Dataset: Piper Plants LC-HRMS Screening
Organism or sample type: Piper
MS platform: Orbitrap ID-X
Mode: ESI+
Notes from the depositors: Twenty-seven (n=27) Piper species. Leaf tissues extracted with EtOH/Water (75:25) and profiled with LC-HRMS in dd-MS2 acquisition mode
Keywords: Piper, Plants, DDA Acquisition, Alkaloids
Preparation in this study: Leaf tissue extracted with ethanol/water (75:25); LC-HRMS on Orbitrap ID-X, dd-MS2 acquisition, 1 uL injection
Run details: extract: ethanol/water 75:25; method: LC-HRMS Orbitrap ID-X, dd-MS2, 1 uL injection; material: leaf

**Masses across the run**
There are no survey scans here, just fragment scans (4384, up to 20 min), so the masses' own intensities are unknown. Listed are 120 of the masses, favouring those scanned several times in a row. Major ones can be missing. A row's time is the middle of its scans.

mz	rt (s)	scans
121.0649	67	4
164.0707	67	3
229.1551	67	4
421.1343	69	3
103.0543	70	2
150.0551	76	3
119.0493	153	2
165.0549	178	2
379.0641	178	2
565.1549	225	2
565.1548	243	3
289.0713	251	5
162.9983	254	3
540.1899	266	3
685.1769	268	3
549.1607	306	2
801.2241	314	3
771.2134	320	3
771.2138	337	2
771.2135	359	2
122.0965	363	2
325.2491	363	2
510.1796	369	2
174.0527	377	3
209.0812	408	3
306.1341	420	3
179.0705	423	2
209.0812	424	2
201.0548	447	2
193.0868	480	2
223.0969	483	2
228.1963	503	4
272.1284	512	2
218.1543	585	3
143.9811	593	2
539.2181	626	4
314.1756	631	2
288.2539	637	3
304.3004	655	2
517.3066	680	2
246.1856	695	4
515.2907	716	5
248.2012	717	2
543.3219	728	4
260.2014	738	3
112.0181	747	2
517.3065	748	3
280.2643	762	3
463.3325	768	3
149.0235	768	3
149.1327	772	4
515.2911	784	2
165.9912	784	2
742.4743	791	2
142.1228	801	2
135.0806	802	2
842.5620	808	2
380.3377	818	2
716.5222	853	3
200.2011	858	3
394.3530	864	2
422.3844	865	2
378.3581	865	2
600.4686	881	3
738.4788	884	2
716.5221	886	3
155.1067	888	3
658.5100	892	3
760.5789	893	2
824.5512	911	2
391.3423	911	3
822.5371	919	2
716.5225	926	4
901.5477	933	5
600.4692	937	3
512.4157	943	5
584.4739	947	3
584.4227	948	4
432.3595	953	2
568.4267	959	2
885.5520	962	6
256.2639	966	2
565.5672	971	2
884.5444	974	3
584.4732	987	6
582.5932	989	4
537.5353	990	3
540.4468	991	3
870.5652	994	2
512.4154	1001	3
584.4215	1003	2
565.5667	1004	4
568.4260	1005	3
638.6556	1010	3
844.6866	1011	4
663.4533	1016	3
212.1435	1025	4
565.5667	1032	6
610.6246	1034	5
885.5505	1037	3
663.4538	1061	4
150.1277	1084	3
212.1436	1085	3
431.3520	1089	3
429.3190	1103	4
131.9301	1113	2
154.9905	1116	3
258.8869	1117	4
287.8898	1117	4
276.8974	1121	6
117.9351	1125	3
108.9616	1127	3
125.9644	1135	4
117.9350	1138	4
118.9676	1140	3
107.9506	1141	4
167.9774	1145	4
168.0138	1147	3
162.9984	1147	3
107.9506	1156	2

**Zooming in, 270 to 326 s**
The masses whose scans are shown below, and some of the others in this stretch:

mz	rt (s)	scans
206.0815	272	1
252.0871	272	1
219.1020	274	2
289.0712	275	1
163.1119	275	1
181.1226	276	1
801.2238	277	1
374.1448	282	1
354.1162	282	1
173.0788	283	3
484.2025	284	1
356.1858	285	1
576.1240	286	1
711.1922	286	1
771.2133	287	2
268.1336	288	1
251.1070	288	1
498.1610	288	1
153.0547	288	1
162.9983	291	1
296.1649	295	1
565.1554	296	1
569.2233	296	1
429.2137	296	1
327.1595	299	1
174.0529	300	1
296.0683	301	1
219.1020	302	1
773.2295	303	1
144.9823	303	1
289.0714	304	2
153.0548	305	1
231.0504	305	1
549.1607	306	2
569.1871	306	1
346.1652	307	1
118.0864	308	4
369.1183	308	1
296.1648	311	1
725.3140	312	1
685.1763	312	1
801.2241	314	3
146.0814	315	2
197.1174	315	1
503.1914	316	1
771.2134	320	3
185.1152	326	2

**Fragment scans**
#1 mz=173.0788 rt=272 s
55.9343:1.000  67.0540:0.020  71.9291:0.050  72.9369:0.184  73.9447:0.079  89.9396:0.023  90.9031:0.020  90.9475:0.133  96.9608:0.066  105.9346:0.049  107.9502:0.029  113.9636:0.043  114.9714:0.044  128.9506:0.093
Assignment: Reads as inorganic or metal-containing ion. Confidence 0.80.

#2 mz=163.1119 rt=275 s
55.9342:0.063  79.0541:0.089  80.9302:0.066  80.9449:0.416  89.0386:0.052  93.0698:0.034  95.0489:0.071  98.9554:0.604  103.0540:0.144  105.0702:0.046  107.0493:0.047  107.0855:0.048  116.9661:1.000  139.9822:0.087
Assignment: Tentative composition C11H15O+. Some main peaks are unassigned, so the spectrum may be mixed.

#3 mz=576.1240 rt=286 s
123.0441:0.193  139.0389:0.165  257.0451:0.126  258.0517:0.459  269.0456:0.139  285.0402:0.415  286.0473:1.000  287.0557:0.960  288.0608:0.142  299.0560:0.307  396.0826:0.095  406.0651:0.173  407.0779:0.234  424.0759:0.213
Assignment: Small ions: 139.0389 C7H7O3+, 123.0441 C7H7O2+.

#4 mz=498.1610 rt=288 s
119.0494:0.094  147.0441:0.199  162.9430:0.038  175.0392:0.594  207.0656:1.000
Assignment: Composition C22H28NO12+; not identified further. Confidence 0.96.
Peak assignments: 119.0494: C8H7O+ | 147.0441: C9H7O2+ | 175.0392: C10H7O3+ | 207.0656: C11H11O4+

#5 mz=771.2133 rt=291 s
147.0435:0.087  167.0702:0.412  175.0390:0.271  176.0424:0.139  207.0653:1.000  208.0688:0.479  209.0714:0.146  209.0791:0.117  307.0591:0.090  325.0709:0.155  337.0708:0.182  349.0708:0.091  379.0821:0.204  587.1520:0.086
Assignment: Composition C37H39O18+; not identified further. Confidence 1.00. Class: Flavonoids.
Peak assignments: 147.0435: C9H7O2+ | 167.0702: C9H11O3+ | 175.0390: C10H7O3+ | 207.0653: C11H11O4+ | 307.0591: C18H11O5+ | 325.0709: C18H13O6+ | 337.0708: C19H13O6+ | 349.0708: C20H13O6+ | 379.0821: C21H15O7+ | 587.1520: C32H27O11+

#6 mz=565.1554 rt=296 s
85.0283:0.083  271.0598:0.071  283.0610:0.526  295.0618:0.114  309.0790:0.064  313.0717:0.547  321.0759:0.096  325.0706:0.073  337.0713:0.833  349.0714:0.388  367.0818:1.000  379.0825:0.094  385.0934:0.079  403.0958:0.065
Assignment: [M+H]+ of C26H28O14; a weak lead is O=c1cc(-c2ccc(O)cc2)oc2cc(OC3OC(CO)C(O)C(O)C3O)c(C3OCC(O)C(O)C3O)c(O)c12 or something close to it. Confidence 0.50. Class: Flavonoids.
Peak assignments: 85.0283: C4H5O2+ | 271.0598: C15H11O5+ | 283.0610: C16H11O5+ | 313.0717: C17H13O6+ | 321.0759: C19H13O5+ | 325.0706: C18H13O6+ | 337.0713: C19H13O6+ | 367.0818: C20H15O7+

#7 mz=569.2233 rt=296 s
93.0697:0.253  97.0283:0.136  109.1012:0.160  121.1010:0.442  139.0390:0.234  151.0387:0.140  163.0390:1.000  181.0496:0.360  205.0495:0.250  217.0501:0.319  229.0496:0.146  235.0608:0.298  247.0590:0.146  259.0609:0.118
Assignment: Composition C27H37O13+; not identified further. Confidence 0.99.
Peak assignments: 93.0697: C7H9+ | 97.0283: C5H5O2+ | 109.1012: C8H13+ | 121.1010: C9H13+ | 139.0390: C7H7O3+ | 151.0387: C8H7O3+ | 163.0390: C9H7O3+ | 181.0496: C9H9O4+ | 205.0495: C11H9O4+ | 217.0501: C12H9O4+ | 229.0496: C13H9O4+ | 235.0608: C12H11O5+ | 247.0590: C13H11O5+ | 259.0609: C14H11O5+

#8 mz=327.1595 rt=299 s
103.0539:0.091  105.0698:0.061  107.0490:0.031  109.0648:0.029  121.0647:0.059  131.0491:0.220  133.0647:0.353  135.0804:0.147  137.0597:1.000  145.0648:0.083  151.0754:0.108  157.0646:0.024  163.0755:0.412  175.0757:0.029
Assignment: Composition C20H23O4+; not identified further. Confidence 1.00.
Peak assignments: 103.0539: C8H7+ | 105.0698: C8H9+ | 121.0647: C8H9O+ | 131.0491: C9H7O+ | 133.0647: C9H9O+ | 135.0804: C9H11O+ | 137.0597: C8H9O2+ | 145.0648: C10H9O+ | 151.0754: C9H11O2+ | 163.0755: C10H11O2+

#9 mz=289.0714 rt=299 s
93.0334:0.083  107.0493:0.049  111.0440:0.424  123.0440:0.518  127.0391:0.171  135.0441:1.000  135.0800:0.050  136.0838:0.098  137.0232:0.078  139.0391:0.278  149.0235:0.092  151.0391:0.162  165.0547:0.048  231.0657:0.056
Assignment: Ion C15H13O6+, likely [M+H]+ of C15H12O6; structure open. Confidence 0.96.
Ranked candidates for C15H12O6 [M+H]+: 2-(3,4-dihydroxyphenyl)-2H-chromene-3,5,7-triol, OC1=Cc2c(O)cc(O)cc2OC1c1ccc(O)c(O)c1 (0.12) | Oc1ccc2c(c1)OC1c3c(O)cc(O)cc3OC2C1O (0.06) | 2-(2,6-dihydroxyphenyl)-5,7-dihydroxy-4H-chromen-3-one, O=C1Cc2c(O)cc(O)cc2OC1c1c(O)cccc1O (0.05) | none of these (0.77)
Peak assignments: 93.0334: C6H5O+ | 107.0493: C7H7O+ | 111.0440: C6H7O2+ | 123.0440: C7H7O2+ | 127.0391: C6H7O3+ | 135.0441: C8H7O2+ | 137.0232: C7H5O3+ | 139.0391: C7H7O3+ | 149.0235: C8H5O3+ | 151.0391: C8H7O3+ | 165.0547: C9H9O3+ | 231.0657: C13H11O4+

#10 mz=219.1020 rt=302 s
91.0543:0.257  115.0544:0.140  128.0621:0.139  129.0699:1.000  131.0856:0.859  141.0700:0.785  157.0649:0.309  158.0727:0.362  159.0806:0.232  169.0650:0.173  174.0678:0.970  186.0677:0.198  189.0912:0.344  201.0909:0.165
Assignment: Composition C13H15O3+; not identified further. Confidence 1.00.
Peak assignments: 91.0543: C7H7+ | 115.0544: C9H7+ | 128.0621: C10H8+• | 129.0699: C10H9+ | 131.0856: C10H11+ | 141.0700: C11H9+ | 157.0649: C11H9O+ | 158.0727: C11H10O+• | 159.0806: C11H11O+ | 169.0650: C12H9O+ | 174.0678: C11H10O2+• | 186.0677: C12H10O2+• | 189.0912: C12H13O2+ | 201.0909: C13H13O2+

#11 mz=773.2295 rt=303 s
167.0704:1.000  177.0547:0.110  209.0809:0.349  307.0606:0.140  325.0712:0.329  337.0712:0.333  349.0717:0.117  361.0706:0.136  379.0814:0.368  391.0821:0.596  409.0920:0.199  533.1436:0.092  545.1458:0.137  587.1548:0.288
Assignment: Ion C37H41O18+, likely [M+H]+ of C37H40O18; structure open. Confidence 1.00. Class: Flavonoids.
Ranked candidates for C37H40O18 [M+H]+: COc1cc(CCC(=O)OC2C(c3c(O)c(C4OC(CO)C(O)C(O)C4O)c(O)c4c(=O)cc(-c5ccc(O)cc5)oc34)OCC(O)C2O)cc(OC)c1O (in silico) (0.10) | COc1cc(CCC(=O)OC2C(c3c(O)c(C4OC(CO)C(O)C(O)C4O)c4oc(-c5ccc(O)cc5)cc(=O)c4c3O)OCC(O)C2O)cc(OC)c1O (in silico) (0.03) | none of these (0.87)
Peak assignments: 167.0704: C9H11O3+ | 177.0547: C10H9O3+ | 209.0809: C11H13O4+ | 307.0606: C18H11O5+ | 325.0712: C18H13O6+ | 337.0712: C19H13O6+ | 349.0717: C20H13O6+ | 361.0706: C21H13O6+ | 379.0814: C21H15O7+ | 391.0821: C22H15O7+ | 409.0920: C22H17O8+ | 533.1436: C29H25O10+ | 545.1458: C30H25O10+

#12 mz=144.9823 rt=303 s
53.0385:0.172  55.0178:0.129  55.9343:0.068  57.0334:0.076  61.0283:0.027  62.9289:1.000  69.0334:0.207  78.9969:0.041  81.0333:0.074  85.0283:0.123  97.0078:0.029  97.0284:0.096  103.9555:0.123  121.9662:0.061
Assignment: Not annotated.

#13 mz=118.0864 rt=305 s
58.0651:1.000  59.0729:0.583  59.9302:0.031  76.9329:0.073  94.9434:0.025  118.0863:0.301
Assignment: Composition C5H12NO2+; not identified further. Confidence 1.00. Class: Carboxylic acids and derivatives.
Peak assignments: 58.0651: C3H8N+ | 118.0863: C5H12NO2+ (precursor)

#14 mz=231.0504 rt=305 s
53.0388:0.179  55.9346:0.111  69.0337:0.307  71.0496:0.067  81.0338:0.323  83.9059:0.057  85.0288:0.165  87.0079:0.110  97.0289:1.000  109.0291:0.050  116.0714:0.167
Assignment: Tentative composition C9H11O7+. Confidence 0.65.
Ranked candidates for C9H14O9 [M+H-2H2O]+: O=C(O)CC(=O)OCC1OC(O)C(O)C(O)C1O (0.11) | none of these (0.89)
Peak assignments: 53.0388: C4H5+ | 69.0337: C4H5O+ | 71.0496: C4H7O+ | 81.0338: C5H5O+ | 85.0288: C4H5O2+ | 87.0079: C3H3O3+ | 97.0289: C5H5O2+ | 109.0291: C6H5O2+

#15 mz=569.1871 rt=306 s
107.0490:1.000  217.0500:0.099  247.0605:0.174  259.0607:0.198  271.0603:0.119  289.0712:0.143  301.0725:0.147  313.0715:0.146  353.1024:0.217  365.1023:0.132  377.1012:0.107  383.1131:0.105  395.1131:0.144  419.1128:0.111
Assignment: Ion C26H33O14+, likely [M+H]+ of C26H32O14; structure open. Confidence 0.97.
Peak assignments: 107.0490: C7H7O+ | 217.0500: C12H9O4+ | 247.0605: C13H11O5+ | 259.0607: C14H11O5+ | 271.0603: C15H11O5+ | 289.0712: C15H13O6+ | 313.0715: C17H13O6+ | 419.1128: C24H19O7+

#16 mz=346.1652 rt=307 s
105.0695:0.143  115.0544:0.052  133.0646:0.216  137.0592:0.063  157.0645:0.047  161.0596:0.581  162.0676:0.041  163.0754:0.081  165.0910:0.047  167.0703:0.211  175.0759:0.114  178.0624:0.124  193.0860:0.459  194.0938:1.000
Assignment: Composition C19H24NO5+; not identified further. Confidence 0.98.
Peak assignments: 105.0695: C8H9+ | 115.0544: C9H7+ | 133.0646: C9H9O+ | 137.0592: C8H9O2+ | 157.0645: C11H9O+ | 161.0596: C10H9O2+ | 163.0754: C10H11O2+ | 165.0910: C10H13O2+ | 167.0703: C9H11O3+ | 175.0759: C11H11O2+ | 178.0624: C10H10O3+• | 193.0860: C11H13O3+ | 194.0938: C11H14O3+•

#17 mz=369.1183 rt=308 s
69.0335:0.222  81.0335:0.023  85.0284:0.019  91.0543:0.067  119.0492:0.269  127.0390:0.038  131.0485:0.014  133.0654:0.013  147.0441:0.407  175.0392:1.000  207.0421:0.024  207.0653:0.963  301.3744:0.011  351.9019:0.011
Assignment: Composition C17H21O9+; not identified further. Confidence 1.00. Class: Cinnamic acids and derivatives.
Peak assignments: 69.0335: C4H5O+ | 91.0543: C7H7+ | 119.0492: C8H7O+ | 147.0441: C9H7O2+ | 175.0392: C10H7O3+ | 207.0653: C11H11O4+

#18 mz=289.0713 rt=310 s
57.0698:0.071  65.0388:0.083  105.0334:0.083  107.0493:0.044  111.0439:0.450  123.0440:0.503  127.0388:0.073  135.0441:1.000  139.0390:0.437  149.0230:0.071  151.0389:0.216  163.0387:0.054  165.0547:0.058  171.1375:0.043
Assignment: Ion C15H13O6+, likely [M+H]+ of C15H12O6; structure open. Confidence 0.95.
Ranked candidates for C15H12O6 [M+H]+: 2-(3,4-dihydroxyphenyl)-2H-chromene-3,5,7-triol, OC1=Cc2c(O)cc(O)cc2OC1c1ccc(O)c(O)c1 (0.12) | Oc1ccc2c(c1)OC1c3c(O)cc(O)cc3OC2C1O (0.06) | 2-(2,6-dihydroxyphenyl)-5,7-dihydroxy-4H-chromen-3-one, O=C1Cc2c(O)cc(O)cc2OC1c1c(O)cccc1O (0.05) | none of these (0.77)
Peak assignments: 65.0388: C5H5+ | 105.0334: C7H5O+ | 107.0493: C7H7O+ | 111.0439: C6H7O2+ | 123.0440: C7H7O2+ | 127.0388: C6H7O3+ | 135.0441: C8H7O2+ | 139.0390: C7H7O3+ | 149.0230: C8H5O3+ | 151.0389: C8H7O3+ | 163.0387: C9H7O3+ | 165.0547: C9H9O3+

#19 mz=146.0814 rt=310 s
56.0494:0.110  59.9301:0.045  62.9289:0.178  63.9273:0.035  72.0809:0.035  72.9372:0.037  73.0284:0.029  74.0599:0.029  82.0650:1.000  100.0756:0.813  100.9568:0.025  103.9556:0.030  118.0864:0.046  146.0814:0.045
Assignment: Ion C6H12NO3+, likely [M+H]+ of C6H11NO3; structure open. Confidence 0.99. Class: Carboxylic acids and derivatives.
Ranked candidates for C6H11NO3 [M+H]+: CN1CC(O)CC1C(=O)O (0.37) | O=C(O)C1CCC(O)CN1 (0.07) | (4-hydroxy-1-methylpyrrolidin-2-yl) formate, CN1CC(O)CC1OC=O (0.04) | none of these (0.52)
Peak assignments: 56.0494: C3H6N+ | 82.0650: C5H8N+ | 100.0756: C5H10NO+ | 118.0864: C5H12NO2+ | 146.0814: C6H12NO3+ (precursor)

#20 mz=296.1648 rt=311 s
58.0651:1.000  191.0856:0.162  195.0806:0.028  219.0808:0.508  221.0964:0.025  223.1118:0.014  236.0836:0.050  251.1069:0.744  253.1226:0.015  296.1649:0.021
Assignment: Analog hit: Magnoflorine | COc1ccc2c(c1O)-c1c(O)c(OC)cc3c1C(C2)[N+](C)(C)CC3 | [M]+ | delta -46.0055 | -CH2O2. That gives C19H22NO2+. The link is tentative.
Peak assignments: 58.0651: C3H8N+ | 191.0856: C15H11+ | 195.0806: C14H11O+ | 219.0808: C16H11O+ | 223.1118: C16H15O+ | 251.1069: C17H15O2+ | 253.1226: C17H17O2+ | 296.1649: C19H22NO2+ (precursor)

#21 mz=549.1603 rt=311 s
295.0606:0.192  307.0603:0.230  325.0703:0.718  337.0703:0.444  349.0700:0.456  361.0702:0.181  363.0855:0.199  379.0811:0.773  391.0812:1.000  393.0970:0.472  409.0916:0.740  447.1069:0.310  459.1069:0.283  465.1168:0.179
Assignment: Ion C26H29O13+, likely [M+H]+ of C26H28O13; structure open. Some main peaks are unassigned, so the spectrum may be mixed.

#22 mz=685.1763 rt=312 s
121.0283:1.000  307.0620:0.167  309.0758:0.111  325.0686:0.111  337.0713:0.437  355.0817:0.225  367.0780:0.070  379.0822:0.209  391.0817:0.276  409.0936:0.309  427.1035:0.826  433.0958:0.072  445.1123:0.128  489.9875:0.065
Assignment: Ion C33H33O16+, likely [M+H]+ of C33H32O16; structure open. Confidence 0.98. Class: Flavonoids.
Ranked candidates for C33H32O16 [M+H]+: O=C(OC1C(c2c(O)c(C3OCC(O)C(O)C3O)c3oc(-c4ccc(O)cc4)cc(=O)c3c2O)OC(CO)C(O)C1O)c1ccc(O)cc1 (in silico) (0.07) | O=C(OC1C(c2c(O)c(C3OCC(O)C(O)C3O)c(O)c3c(=O)cc(-c4ccc(O)cc4)oc23)OC(CO)C(O)C1O)c1ccc(O)cc1 (in silico) (0.06) | none of these (0.87)
Peak assignments: 121.0283: C7H5O2+ | 309.0758: C18H13O5+ | 337.0713: C19H13O6+ | 355.0817: C19H15O7+ | 379.0822: C21H15O7+ | 391.0817: C22H15O7+ | 427.1035: C22H19O9+ | 433.0958: C17H21O13+ | 445.1123: C22H21O10+

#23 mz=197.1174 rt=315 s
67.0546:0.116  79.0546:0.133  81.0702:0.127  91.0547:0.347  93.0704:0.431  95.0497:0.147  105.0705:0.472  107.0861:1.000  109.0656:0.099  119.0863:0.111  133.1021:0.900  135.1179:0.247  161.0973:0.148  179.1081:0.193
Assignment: Ion C11H17O3+, likely [M+H]+ of C11H16O3; structure open. Confidence 0.95.
Ranked candidates for C11H16O3 [M+H]+: Loliolide, CC1(C)CC(O)CC2(C)OC(=O)C=C12 (0.28) | 9-ethyl-8-hydroxy-4-oxatricyclo[5.2.1.02,6]decan-3-one, CCC1C(O)C2CC1C1C(=O)OCC21 (0.09) | 8-hydroxy-5,5-dimethyl-4-oxatricyclo[5.2.1.02,6]decan-3-one, CC1(C)OC(=O)C2C3CC(O)C(C3)C21 (0.07) | 8-ethyl-9-hydroxy-4-oxatricyclo[5.2.1.02,6]decan-3-one, CCC1C(O)C2CC1C1COC(=O)C21 (0.06) | none of these (0.50)
Peak assignments: 67.0546: C5H7+ | 79.0546: C6H7+ | 81.0702: C6H9+ | 91.0547: C7H7+ | 93.0704: C7H9+ | 95.0497: C6H7O+ | 105.0705: C8H9+ | 107.0861: C8H11+ | 109.0656: C7H9O+ | 119.0863: C9H11+

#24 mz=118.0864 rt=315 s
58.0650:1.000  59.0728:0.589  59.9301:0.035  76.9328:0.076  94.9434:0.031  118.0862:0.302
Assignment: Composition C5H12NO2+; not identified further. Confidence 1.00. Class: Carboxylic acids and derivatives.
Peak assignments: 58.0650: C3H8N+ | 118.0862: C5H12NO2+ (precursor)

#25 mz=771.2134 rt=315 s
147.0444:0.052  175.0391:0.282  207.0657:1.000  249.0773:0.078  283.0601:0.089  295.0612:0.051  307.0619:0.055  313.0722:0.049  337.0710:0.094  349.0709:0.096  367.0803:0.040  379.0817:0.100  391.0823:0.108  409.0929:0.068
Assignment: Composition C37H39O18+; not identified further. Confidence 1.00. Class: Flavonoids.
Peak assignments: 147.0444: C9H7O2+ | 175.0391: C10H7O3+ | 207.0657: C11H11O4+ | 283.0601: C16H11O5+ | 337.0710: C19H13O6+ | 349.0709: C20H13O6+ | 367.0803: C20H15O7+ | 379.0817: C21H15O7+ | 391.0823: C22H15O7+ | 409.0929: C22H17O8+

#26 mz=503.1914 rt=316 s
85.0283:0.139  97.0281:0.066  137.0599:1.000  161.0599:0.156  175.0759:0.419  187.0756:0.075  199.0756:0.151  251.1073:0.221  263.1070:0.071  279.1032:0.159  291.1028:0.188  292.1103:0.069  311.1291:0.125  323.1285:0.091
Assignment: Composition C26H31O10+; not identified further. Confidence 1.00.
Peak assignments: 85.0283: C4H5O2+ | 97.0281: C5H5O2+ | 137.0599: C8H9O2+ | 161.0599: C10H9O2+ | 175.0759: C11H11O2+ | 187.0756: C12H11O2+ | 199.0756: C13H11O2+ | 251.1073: C17H15O2+ | 263.1070: C18H15O2+ | 323.1285: C20H19O4+

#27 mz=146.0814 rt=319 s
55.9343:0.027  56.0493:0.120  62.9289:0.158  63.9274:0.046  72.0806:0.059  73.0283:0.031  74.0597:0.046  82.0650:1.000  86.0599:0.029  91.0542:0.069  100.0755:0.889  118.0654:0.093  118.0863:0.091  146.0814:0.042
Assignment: Ion C6H12NO3+, likely [M+H]+ of C6H11NO3; structure open. Confidence 0.98. Class: Carboxylic acids and derivatives.
Ranked candidates for C6H11NO3 [M+H]+: CN1CC(O)CC1C(=O)O (0.37) | O=C(O)C1CCC(O)CN1 (0.07) | (4-hydroxy-1-methylpyrrolidin-2-yl) formate, CN1CC(O)CC1OC=O (0.04) | none of these (0.52)
Peak assignments: 56.0493: C3H6N+ | 72.0806: C4H10N+ | 74.0597: C3H8NO+ | 82.0650: C5H8N+ | 100.0755: C5H10NO+ | 118.0863: C5H12NO2+ | 146.0814: C6H12NO3+ (precursor)

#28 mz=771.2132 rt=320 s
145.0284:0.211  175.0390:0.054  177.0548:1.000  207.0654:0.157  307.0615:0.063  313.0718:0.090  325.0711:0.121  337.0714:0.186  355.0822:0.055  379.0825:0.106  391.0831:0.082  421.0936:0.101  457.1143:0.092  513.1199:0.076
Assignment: Composition C37H39O18+; not identified further. Confidence 1.00.
Peak assignments: 145.0284: C9H5O2+ | 175.0390: C10H7O3+ | 177.0548: C10H9O3+ | 207.0654: C11H11O4+ | 325.0711: C18H13O6+ | 337.0714: C19H13O6+ | 355.0822: C19H15O7+ | 379.0825: C21H15O7+ | 457.1143: C23H21O10+

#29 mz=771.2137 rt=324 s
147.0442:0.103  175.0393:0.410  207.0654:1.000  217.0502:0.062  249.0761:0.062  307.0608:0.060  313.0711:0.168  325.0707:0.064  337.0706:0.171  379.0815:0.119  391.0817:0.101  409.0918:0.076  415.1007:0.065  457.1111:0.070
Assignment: Composition C37H39O18+; not identified further. Confidence 1.00. Class: Flavonoids.
Peak assignments: 147.0442: C9H7O2+ | 175.0393: C10H7O3+ | 207.0654: C11H11O4+ | 217.0502: C12H9O4+ | 249.0761: C13H13O5+ | 307.0608: C18H11O5+ | 313.0711: C17H13O6+ | 325.0707: C18H13O6+ | 337.0706: C19H13O6+ | 379.0815: C21H15O7+ | 391.0817: C22H15O7+ | 409.0918: C22H17O8+ | 415.1007: C21H19O9+ | 457.1111: C23H21O10+

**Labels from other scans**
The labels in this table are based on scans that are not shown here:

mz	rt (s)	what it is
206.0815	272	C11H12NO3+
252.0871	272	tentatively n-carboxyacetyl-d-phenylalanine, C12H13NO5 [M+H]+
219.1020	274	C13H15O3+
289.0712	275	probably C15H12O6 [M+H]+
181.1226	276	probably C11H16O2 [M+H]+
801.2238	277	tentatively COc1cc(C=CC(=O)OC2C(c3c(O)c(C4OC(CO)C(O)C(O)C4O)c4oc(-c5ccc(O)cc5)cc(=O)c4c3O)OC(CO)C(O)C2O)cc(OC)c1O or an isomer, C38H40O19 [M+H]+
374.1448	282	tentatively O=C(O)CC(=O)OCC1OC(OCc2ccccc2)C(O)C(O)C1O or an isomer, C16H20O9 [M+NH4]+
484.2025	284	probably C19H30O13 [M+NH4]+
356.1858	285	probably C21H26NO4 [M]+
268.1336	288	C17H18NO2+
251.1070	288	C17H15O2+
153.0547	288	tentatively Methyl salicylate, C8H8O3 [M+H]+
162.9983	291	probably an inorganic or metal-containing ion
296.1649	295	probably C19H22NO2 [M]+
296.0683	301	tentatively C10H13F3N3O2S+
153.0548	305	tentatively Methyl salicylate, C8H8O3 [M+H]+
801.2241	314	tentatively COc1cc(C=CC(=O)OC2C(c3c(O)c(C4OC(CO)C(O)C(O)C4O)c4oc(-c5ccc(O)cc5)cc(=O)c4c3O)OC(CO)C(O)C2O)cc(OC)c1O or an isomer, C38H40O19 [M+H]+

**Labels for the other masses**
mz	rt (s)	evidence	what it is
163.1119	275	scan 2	tentatively C11H15O+ (the spectrum may be mixed)
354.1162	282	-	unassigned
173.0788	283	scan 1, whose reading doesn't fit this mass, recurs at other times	unassigned (perhaps background, or a peak's tail)
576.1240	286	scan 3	unassigned
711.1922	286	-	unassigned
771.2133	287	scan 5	C37H39O18+
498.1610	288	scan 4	C22H28NO12+
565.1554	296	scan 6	tentatively O=c1cc(-c2ccc(O)cc2)oc2cc(OC3OC(CO)C(O)C(O)C3O)c(C3OCC(O)C(O)C3O)c(O)c12 or an isomer, C26H28O14 [M+H]+
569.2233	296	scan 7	C27H37O13+
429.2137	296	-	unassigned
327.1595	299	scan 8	C20H23O4+
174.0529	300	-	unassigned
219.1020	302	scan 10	C13H15O3+
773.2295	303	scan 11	probably C37H40O18 [M+H]+
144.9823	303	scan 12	unassigned
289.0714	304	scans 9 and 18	probably C15H12O6 [M+H]+
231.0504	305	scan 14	tentatively C9H11O7+
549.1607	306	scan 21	probably C26H28O13 [M+H]+ (the spectrum may be mixed)
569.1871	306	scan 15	probably C26H32O14 [M+H]+
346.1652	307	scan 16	C19H24NO5+
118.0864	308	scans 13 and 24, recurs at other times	C5H12NO2+ (perhaps background, or a peak's tail)
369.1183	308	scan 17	C17H21O9+
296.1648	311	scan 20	C19H22NO2+
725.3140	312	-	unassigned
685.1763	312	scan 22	probably C33H32O16 [M+H]+
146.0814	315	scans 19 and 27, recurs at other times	probably C6H11NO3 [M+H]+ (perhaps background, or a peak's tail)
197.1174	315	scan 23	probably C11H16O3 [M+H]+
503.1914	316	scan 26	C26H31O10+
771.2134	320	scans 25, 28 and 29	C37H39O18+
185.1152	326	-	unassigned